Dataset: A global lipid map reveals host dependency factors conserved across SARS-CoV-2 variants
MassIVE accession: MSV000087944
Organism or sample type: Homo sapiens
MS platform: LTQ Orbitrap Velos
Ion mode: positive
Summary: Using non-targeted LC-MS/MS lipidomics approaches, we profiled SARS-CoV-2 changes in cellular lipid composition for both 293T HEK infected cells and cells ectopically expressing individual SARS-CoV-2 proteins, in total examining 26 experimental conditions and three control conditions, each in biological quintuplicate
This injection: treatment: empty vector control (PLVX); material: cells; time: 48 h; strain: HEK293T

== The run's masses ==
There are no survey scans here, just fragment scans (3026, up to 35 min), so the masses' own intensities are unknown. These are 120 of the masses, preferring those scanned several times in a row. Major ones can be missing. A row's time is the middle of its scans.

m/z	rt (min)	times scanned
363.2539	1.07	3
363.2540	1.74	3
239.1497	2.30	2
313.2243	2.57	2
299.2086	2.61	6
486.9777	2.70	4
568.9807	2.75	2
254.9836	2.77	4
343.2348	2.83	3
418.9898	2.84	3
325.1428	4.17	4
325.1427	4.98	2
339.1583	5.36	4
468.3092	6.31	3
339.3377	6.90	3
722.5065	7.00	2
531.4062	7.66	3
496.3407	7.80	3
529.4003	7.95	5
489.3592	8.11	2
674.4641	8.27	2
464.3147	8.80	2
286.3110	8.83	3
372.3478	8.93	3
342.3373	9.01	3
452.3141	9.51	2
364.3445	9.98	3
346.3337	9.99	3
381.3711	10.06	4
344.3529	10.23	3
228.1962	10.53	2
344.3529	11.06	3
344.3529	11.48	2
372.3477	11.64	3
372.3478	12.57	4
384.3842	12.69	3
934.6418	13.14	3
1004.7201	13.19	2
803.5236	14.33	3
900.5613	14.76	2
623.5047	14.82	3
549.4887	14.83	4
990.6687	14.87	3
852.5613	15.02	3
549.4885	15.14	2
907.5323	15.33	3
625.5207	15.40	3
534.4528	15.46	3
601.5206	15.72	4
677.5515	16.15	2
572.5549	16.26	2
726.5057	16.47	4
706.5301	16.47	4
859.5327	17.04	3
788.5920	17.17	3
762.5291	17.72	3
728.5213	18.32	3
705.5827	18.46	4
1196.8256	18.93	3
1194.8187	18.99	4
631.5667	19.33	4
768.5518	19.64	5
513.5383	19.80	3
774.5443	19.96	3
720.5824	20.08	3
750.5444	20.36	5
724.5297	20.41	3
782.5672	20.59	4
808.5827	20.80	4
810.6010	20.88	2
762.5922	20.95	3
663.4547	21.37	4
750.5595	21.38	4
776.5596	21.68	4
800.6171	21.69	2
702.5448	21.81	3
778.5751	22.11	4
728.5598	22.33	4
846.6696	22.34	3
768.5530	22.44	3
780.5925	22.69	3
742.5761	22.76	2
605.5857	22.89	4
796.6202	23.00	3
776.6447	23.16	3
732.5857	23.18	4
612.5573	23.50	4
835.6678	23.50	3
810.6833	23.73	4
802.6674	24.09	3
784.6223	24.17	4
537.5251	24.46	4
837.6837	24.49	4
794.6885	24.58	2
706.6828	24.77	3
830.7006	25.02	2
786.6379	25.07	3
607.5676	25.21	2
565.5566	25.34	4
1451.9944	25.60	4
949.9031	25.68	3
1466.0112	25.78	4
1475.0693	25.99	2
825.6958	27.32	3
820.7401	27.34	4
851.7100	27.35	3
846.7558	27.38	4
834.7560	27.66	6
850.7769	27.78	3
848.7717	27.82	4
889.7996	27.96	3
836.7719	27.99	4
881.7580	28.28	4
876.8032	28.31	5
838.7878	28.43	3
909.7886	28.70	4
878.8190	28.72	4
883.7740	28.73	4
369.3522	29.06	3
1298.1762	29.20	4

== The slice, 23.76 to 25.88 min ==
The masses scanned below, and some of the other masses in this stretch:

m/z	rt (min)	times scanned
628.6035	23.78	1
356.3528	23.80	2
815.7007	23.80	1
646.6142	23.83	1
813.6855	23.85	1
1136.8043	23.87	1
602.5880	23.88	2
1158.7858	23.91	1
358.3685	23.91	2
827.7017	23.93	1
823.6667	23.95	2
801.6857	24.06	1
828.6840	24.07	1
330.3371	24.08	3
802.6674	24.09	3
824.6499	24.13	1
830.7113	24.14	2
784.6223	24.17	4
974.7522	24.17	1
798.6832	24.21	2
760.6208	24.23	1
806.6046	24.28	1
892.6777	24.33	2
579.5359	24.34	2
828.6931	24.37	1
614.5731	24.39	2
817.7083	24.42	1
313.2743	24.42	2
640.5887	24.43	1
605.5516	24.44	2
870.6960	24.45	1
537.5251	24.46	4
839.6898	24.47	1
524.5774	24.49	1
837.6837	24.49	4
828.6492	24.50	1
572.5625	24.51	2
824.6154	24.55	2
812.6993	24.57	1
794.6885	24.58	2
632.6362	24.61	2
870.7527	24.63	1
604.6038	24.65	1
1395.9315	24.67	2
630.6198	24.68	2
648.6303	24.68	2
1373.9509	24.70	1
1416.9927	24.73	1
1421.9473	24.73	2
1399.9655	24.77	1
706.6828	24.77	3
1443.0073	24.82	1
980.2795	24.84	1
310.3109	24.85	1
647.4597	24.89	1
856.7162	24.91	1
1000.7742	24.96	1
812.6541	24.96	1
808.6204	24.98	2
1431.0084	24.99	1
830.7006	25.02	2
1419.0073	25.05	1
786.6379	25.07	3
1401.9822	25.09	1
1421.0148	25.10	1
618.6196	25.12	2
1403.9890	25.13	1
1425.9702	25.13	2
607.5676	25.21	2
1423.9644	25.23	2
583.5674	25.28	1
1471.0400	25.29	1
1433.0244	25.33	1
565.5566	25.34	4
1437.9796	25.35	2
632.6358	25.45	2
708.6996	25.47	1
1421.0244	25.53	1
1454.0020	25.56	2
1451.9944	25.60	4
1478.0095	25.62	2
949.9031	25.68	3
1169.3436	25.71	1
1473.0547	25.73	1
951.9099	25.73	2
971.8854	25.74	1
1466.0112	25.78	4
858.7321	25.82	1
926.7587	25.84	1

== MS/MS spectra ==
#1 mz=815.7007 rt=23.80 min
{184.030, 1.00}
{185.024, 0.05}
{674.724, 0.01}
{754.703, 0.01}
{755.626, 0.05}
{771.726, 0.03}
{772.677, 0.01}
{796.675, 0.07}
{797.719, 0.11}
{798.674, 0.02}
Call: Best ion formula, uncertain: C47H96N2O6P+. A better scan would help confirm this.

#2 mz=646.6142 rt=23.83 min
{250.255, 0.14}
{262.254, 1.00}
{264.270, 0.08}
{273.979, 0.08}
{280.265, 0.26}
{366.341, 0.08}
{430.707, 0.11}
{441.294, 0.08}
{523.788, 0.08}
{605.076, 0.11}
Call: Likely formula C42H79NO3 ([M+H]+, ion C42H80NO3+). A better scan would help confirm this.
Fragment ions:
  280.265 = C18H34NO+
  262.254 = C18H32N+

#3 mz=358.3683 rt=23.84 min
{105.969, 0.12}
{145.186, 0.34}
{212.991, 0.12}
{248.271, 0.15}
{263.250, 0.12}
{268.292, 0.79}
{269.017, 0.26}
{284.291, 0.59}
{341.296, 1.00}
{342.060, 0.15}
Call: Best ion formula, uncertain: C22H48NO2+. A better scan would help confirm this. Much of the strong signal is not assigned to this ion.

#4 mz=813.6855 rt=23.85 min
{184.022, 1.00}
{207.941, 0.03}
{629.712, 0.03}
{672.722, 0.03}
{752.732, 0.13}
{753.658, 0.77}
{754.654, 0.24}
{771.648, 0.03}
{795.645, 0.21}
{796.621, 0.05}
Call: Best ion formula, uncertain: C47H94N2O6P+. A better scan would help confirm this.

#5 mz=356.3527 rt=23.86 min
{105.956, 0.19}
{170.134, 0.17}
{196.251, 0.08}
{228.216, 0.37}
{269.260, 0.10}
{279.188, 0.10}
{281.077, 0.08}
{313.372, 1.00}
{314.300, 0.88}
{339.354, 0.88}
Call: Best ion formula, uncertain: C22H46NO2+. Much of the strong signal is not assigned to this ion.

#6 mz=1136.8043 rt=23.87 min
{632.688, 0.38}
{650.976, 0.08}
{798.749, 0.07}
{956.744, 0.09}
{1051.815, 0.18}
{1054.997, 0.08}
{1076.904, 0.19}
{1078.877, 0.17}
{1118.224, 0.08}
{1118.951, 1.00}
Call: Best ion formula, uncertain: C60H114NO18+. A better scan would help confirm this. Much of the strong signal is not assigned to this ion.

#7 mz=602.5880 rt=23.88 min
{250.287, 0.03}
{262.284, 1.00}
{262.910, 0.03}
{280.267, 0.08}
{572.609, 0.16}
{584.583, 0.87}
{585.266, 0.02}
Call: The ion is C40H76NO2+. A better scan would help confirm this. Much of the strong signal is not assigned to this ion.

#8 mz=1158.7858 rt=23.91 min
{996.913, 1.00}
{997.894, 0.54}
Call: Best ion formula, uncertain: C60H113NNaO18+. Another ion of the same compound would help confirm this.

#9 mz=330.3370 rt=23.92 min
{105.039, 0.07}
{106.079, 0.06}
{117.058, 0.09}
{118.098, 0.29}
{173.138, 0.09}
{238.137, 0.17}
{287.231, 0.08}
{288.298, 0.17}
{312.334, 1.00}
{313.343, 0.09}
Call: Best ion formula, uncertain: C20H44NO2+. Much of the strong signal is not assigned to this ion.

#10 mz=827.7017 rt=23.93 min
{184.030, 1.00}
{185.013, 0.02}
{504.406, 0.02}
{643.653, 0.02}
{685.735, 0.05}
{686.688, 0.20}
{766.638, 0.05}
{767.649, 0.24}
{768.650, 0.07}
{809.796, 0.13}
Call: Best ion formula, uncertain: C48H96N2O6P+. A better scan would help confirm this.

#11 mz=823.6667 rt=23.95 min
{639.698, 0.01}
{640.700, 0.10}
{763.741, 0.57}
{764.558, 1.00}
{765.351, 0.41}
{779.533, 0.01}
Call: The ion is C46H93N2NaO6P+. A better scan would help confirm this. Much of the strong signal is not assigned to this ion.

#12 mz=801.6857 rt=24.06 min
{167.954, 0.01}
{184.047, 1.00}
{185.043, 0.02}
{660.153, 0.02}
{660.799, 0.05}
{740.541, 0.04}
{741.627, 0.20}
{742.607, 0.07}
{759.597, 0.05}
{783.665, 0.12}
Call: Best ion formula, uncertain: C46H94N2O6P+. A better scan would help confirm this.

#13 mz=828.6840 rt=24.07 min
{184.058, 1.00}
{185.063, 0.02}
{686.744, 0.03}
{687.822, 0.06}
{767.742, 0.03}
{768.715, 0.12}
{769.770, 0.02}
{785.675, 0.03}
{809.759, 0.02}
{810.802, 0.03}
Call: Best ion formula, uncertain: C48H95NO7P+. A better scan would help confirm this.

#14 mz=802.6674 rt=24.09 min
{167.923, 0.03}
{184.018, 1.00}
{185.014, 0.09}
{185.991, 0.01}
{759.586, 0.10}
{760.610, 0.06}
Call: The ion is C46H93NO7P+. A better scan would help confirm this.

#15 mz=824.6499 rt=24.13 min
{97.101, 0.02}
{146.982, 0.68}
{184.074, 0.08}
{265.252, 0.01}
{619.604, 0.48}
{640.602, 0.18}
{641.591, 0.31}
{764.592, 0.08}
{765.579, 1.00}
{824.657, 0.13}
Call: Best ion formula, uncertain: C46H92NNaO7P+. Class: Glycerophospholipids.
Fragment ions:
  824.657 = C46H92NNaO7P+ (precursor)
  765.579 = C43H83NaO7P+ (loss of C3H9N)
  640.602 = C41H79NNaO2+ (loss of C5H13O5P)
  619.604 = C41H79O3+
  146.982 = C2H5NaO4P+

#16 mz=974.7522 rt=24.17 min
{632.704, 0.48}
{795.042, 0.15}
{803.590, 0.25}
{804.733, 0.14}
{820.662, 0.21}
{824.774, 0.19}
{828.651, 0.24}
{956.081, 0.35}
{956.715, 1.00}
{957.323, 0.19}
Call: Best ion formula, uncertain: C54H104NO13+. A better scan would help confirm this.

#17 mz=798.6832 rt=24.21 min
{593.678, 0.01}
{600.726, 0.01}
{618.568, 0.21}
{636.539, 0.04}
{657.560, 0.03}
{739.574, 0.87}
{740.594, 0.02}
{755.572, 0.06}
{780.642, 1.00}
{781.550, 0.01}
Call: Best ion formula, uncertain: C47H92NO8+. A better scan would help confirm this.

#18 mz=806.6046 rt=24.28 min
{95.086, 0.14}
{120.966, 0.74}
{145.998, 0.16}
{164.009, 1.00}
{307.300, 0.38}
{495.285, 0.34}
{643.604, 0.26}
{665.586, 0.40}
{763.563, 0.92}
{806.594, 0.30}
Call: Best ion formula, uncertain: C45H86NNaO7P+. Class: Glycerophospholipids.
Fragment ions:
  763.563 = C43H81NaO7P+ (loss of C2H5N)
  643.604 = C43H79O3+ (loss of C2H7NNaO4P)
  495.285 = C25H45NaO6P+
  307.300 = C21H39O+
  164.009 = C2H8NNaO4P+
  145.998 = C2H6NNaO3P+
  95.086 = C7H11+

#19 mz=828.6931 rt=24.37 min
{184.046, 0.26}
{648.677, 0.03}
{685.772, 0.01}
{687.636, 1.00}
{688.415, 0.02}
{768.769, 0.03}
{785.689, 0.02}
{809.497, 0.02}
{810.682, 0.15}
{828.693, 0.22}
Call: Best ion formula, uncertain: C48H94NO9+. A better scan would help confirm this.

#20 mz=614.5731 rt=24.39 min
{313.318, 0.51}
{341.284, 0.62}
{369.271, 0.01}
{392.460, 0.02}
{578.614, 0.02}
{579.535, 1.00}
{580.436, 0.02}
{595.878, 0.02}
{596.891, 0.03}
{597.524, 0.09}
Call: Likely formula C37H72O5 ([M+NH4]+, ion C37H76NO5+).

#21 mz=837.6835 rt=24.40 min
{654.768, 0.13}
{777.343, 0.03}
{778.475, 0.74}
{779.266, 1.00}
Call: The ion is C47H95N2NaO6P+. A better scan would help confirm this. Much of the strong signal is not assigned to this ion.

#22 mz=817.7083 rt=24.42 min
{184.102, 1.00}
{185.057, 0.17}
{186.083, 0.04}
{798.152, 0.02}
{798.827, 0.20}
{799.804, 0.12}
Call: Tentatively the lipid SM 42:1;O2 (C47H95N2O6P, [M+H]+). The selected precursor is its M+2 isotope peak.

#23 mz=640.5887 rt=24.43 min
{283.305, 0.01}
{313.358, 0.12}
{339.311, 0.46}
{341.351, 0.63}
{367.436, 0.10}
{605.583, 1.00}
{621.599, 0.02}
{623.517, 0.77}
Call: Best ion formula, uncertain: C39H78NO5+. A better scan would help confirm this. Much of the strong signal is not assigned to this ion.

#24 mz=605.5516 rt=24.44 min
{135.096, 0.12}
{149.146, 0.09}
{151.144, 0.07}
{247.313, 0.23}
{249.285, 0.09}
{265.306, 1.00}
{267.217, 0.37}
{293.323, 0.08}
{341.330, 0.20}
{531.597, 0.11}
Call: Best ion formula, uncertain: C39H73O4+. A better scan would help confirm this. Much of the strong signal is not assigned to this ion.

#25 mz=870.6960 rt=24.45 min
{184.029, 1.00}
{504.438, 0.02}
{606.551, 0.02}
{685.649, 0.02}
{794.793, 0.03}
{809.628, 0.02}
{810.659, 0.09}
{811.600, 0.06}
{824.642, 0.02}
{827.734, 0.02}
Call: Best ion formula, uncertain: C50H97NO8P+.
Fragment ions:
  184.029 = C8H9O3P+•

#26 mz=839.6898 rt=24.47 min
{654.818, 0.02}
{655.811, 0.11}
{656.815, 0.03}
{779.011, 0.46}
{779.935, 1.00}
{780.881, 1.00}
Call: Best ion formula, uncertain: C47H95N2NaO6P+. The selected precursor is its M+2 isotope peak.

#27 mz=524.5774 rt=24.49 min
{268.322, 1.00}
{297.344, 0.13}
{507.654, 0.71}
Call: Best ion formula, uncertain: C35H74NO+. A better scan would help confirm this.

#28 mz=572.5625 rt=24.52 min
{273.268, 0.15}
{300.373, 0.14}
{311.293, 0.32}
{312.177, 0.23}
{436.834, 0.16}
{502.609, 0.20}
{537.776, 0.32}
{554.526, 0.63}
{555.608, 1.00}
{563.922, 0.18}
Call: Best ion formula, uncertain: C35H74NO4+. A better scan would help confirm this.

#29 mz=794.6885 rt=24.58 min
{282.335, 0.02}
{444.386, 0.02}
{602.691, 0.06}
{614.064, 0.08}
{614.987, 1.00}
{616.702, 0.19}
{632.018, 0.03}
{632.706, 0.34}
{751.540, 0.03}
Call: The ion is C48H92NO7+. A better scan would help confirm this. Much of the strong signal is not assigned to this ion.

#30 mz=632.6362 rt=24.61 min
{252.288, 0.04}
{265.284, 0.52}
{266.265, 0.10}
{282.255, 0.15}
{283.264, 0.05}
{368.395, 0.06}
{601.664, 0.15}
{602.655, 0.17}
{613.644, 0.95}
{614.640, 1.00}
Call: Reads as inorganic or metal-containing ion.

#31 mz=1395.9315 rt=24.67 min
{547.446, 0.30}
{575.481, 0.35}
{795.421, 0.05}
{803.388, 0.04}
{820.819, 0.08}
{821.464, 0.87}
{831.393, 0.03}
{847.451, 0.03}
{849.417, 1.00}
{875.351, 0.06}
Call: Best ion formula, uncertain: C75H138NaO17P2+. A better scan would help confirm this. Much of the strong signal is not assigned to this ion.

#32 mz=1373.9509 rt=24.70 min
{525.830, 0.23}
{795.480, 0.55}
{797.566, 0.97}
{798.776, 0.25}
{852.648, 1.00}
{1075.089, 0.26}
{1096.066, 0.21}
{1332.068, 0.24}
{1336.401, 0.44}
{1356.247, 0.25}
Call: Best ion formula, uncertain: C75H139O17P2+. Another ion of the same compound would help confirm this. Much of the strong signal is not assigned to this ion.

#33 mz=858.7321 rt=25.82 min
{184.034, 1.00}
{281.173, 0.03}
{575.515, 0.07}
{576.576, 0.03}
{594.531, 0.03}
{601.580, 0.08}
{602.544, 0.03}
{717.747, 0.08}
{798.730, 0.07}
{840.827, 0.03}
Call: Best ion formula, uncertain: C50H101NO7P+. A better scan would help confirm this. Much of the strong signal is not assigned to this ion.

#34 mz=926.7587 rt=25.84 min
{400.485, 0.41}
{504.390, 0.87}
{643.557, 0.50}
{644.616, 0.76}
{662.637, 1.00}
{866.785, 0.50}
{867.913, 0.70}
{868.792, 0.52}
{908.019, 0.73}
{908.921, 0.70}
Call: Best ion formula, uncertain: C54H105NO8P+. Another ion of the same compound would help confirm this.

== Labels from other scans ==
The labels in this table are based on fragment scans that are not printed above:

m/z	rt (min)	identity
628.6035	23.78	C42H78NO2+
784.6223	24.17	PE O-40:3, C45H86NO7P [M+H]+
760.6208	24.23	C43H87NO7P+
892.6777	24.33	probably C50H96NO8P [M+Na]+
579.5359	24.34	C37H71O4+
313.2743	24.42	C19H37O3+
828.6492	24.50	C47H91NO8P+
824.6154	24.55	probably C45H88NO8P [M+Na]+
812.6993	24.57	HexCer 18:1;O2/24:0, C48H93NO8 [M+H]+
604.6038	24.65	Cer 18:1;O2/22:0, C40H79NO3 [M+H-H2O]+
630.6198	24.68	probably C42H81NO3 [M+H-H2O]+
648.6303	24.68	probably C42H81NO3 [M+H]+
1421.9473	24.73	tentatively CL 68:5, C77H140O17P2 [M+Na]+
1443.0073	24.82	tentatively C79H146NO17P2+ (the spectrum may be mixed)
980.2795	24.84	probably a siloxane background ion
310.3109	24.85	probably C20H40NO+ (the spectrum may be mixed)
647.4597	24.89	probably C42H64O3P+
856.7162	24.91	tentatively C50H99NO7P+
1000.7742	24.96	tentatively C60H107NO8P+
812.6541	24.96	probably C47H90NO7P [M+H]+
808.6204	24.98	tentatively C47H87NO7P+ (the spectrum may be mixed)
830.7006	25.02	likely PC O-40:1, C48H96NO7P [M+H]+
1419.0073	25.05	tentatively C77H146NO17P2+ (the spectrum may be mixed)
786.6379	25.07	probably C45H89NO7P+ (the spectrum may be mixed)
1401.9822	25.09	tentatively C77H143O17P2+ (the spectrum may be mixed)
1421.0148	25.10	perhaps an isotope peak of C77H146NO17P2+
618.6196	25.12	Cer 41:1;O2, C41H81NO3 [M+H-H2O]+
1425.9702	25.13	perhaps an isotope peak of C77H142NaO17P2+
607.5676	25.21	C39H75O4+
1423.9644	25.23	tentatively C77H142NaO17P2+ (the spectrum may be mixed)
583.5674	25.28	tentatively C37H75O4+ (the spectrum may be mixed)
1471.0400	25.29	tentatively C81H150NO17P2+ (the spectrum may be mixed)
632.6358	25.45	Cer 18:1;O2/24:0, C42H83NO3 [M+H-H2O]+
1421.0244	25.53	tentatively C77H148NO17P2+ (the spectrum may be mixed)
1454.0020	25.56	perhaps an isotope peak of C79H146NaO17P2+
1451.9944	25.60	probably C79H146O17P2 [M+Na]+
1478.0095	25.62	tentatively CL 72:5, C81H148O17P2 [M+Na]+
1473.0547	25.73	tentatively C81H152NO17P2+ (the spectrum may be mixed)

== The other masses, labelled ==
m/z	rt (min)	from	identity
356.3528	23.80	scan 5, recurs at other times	tentatively C22H46NO2+ (the spectrum may be mixed) (perhaps background, or a peak's tail)
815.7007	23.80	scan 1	tentatively C47H96N2O6P+
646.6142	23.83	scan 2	probably C42H79NO3 [M+H]+
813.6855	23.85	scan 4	tentatively C47H94N2O6P+
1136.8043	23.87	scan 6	tentatively C60H114NO18+ (the spectrum may be mixed)
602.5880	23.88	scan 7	probably C40H76NO2+ (the spectrum may be mixed)
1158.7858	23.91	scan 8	tentatively C60H113NNaO18+
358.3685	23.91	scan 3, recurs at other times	tentatively C22H48NO2+ (the spectrum may be mixed) (perhaps background, or a peak's tail)
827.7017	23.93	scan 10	tentatively C48H96N2O6P+
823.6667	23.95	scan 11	probably C46H93N2NaO6P+ (the spectrum may be mixed)
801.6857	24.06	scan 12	tentatively C46H94N2O6P+
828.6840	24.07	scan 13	tentatively C48H95NO7P+
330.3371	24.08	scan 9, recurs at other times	tentatively C20H44NO2+ (the spectrum may be mixed) (perhaps background, or a peak's tail)
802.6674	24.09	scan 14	probably C46H93NO7P+
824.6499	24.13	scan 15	tentatively C46H92NNaO7P+
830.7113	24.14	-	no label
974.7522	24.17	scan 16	tentatively C54H104NO13+
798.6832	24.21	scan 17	tentatively C47H92NO8+
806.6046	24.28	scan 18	tentatively C45H86NNaO7P+
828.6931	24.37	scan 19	tentatively C48H94NO9+
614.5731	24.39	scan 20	probably C37H72O5 [M+NH4]+
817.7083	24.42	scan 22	perhaps an isotope peak of C47H96N2O6P+
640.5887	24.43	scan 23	tentatively C39H78NO5+ (the spectrum may be mixed)
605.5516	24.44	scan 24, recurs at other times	tentatively C39H73O4+ (the spectrum may be mixed) (perhaps background, or a peak's tail)
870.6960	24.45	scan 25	tentatively C50H97NO8P+
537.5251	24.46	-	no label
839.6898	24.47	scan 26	perhaps an isotope peak of C47H95N2NaO6P+
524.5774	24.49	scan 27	tentatively C35H74NO+
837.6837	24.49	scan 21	probably C47H95N2NaO6P+ (the spectrum may be mixed)
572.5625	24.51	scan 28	tentatively C35H74NO4+
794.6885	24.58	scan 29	probably C48H92NO7+ (the spectrum may be mixed)
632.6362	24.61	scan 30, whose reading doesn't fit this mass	no label
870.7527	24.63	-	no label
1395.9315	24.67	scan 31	tentatively C75H138NaO17P2+ (the spectrum may be mixed)
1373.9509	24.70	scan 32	tentatively C75H139O17P2+ (the spectrum may be mixed)
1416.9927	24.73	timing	probably [M+NH4]+ of the molecule that gives 1421.9473 (tentatively CL 68:5)
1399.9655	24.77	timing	probably [M+H]+ of the molecule that gives 1421.9473 (tentatively CL 68:5)
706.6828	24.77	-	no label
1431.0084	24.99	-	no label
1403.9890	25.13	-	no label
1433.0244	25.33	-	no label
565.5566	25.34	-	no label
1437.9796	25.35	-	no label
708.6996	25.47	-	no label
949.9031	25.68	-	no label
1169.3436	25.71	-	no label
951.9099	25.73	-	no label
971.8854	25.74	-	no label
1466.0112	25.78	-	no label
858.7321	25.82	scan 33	tentatively C50H101NO7P+ (the spectrum may be mixed)
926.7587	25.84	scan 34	tentatively C54H105NO8P+

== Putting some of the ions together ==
- At 24.73 min, 3 masses probably come from one molecule, tentatively CL 68:5 (C77H140O17P2): 1421.9473 [M+Na]+, 1399.9655 [M+H]+ and 1416.9927 [M+NH4]+.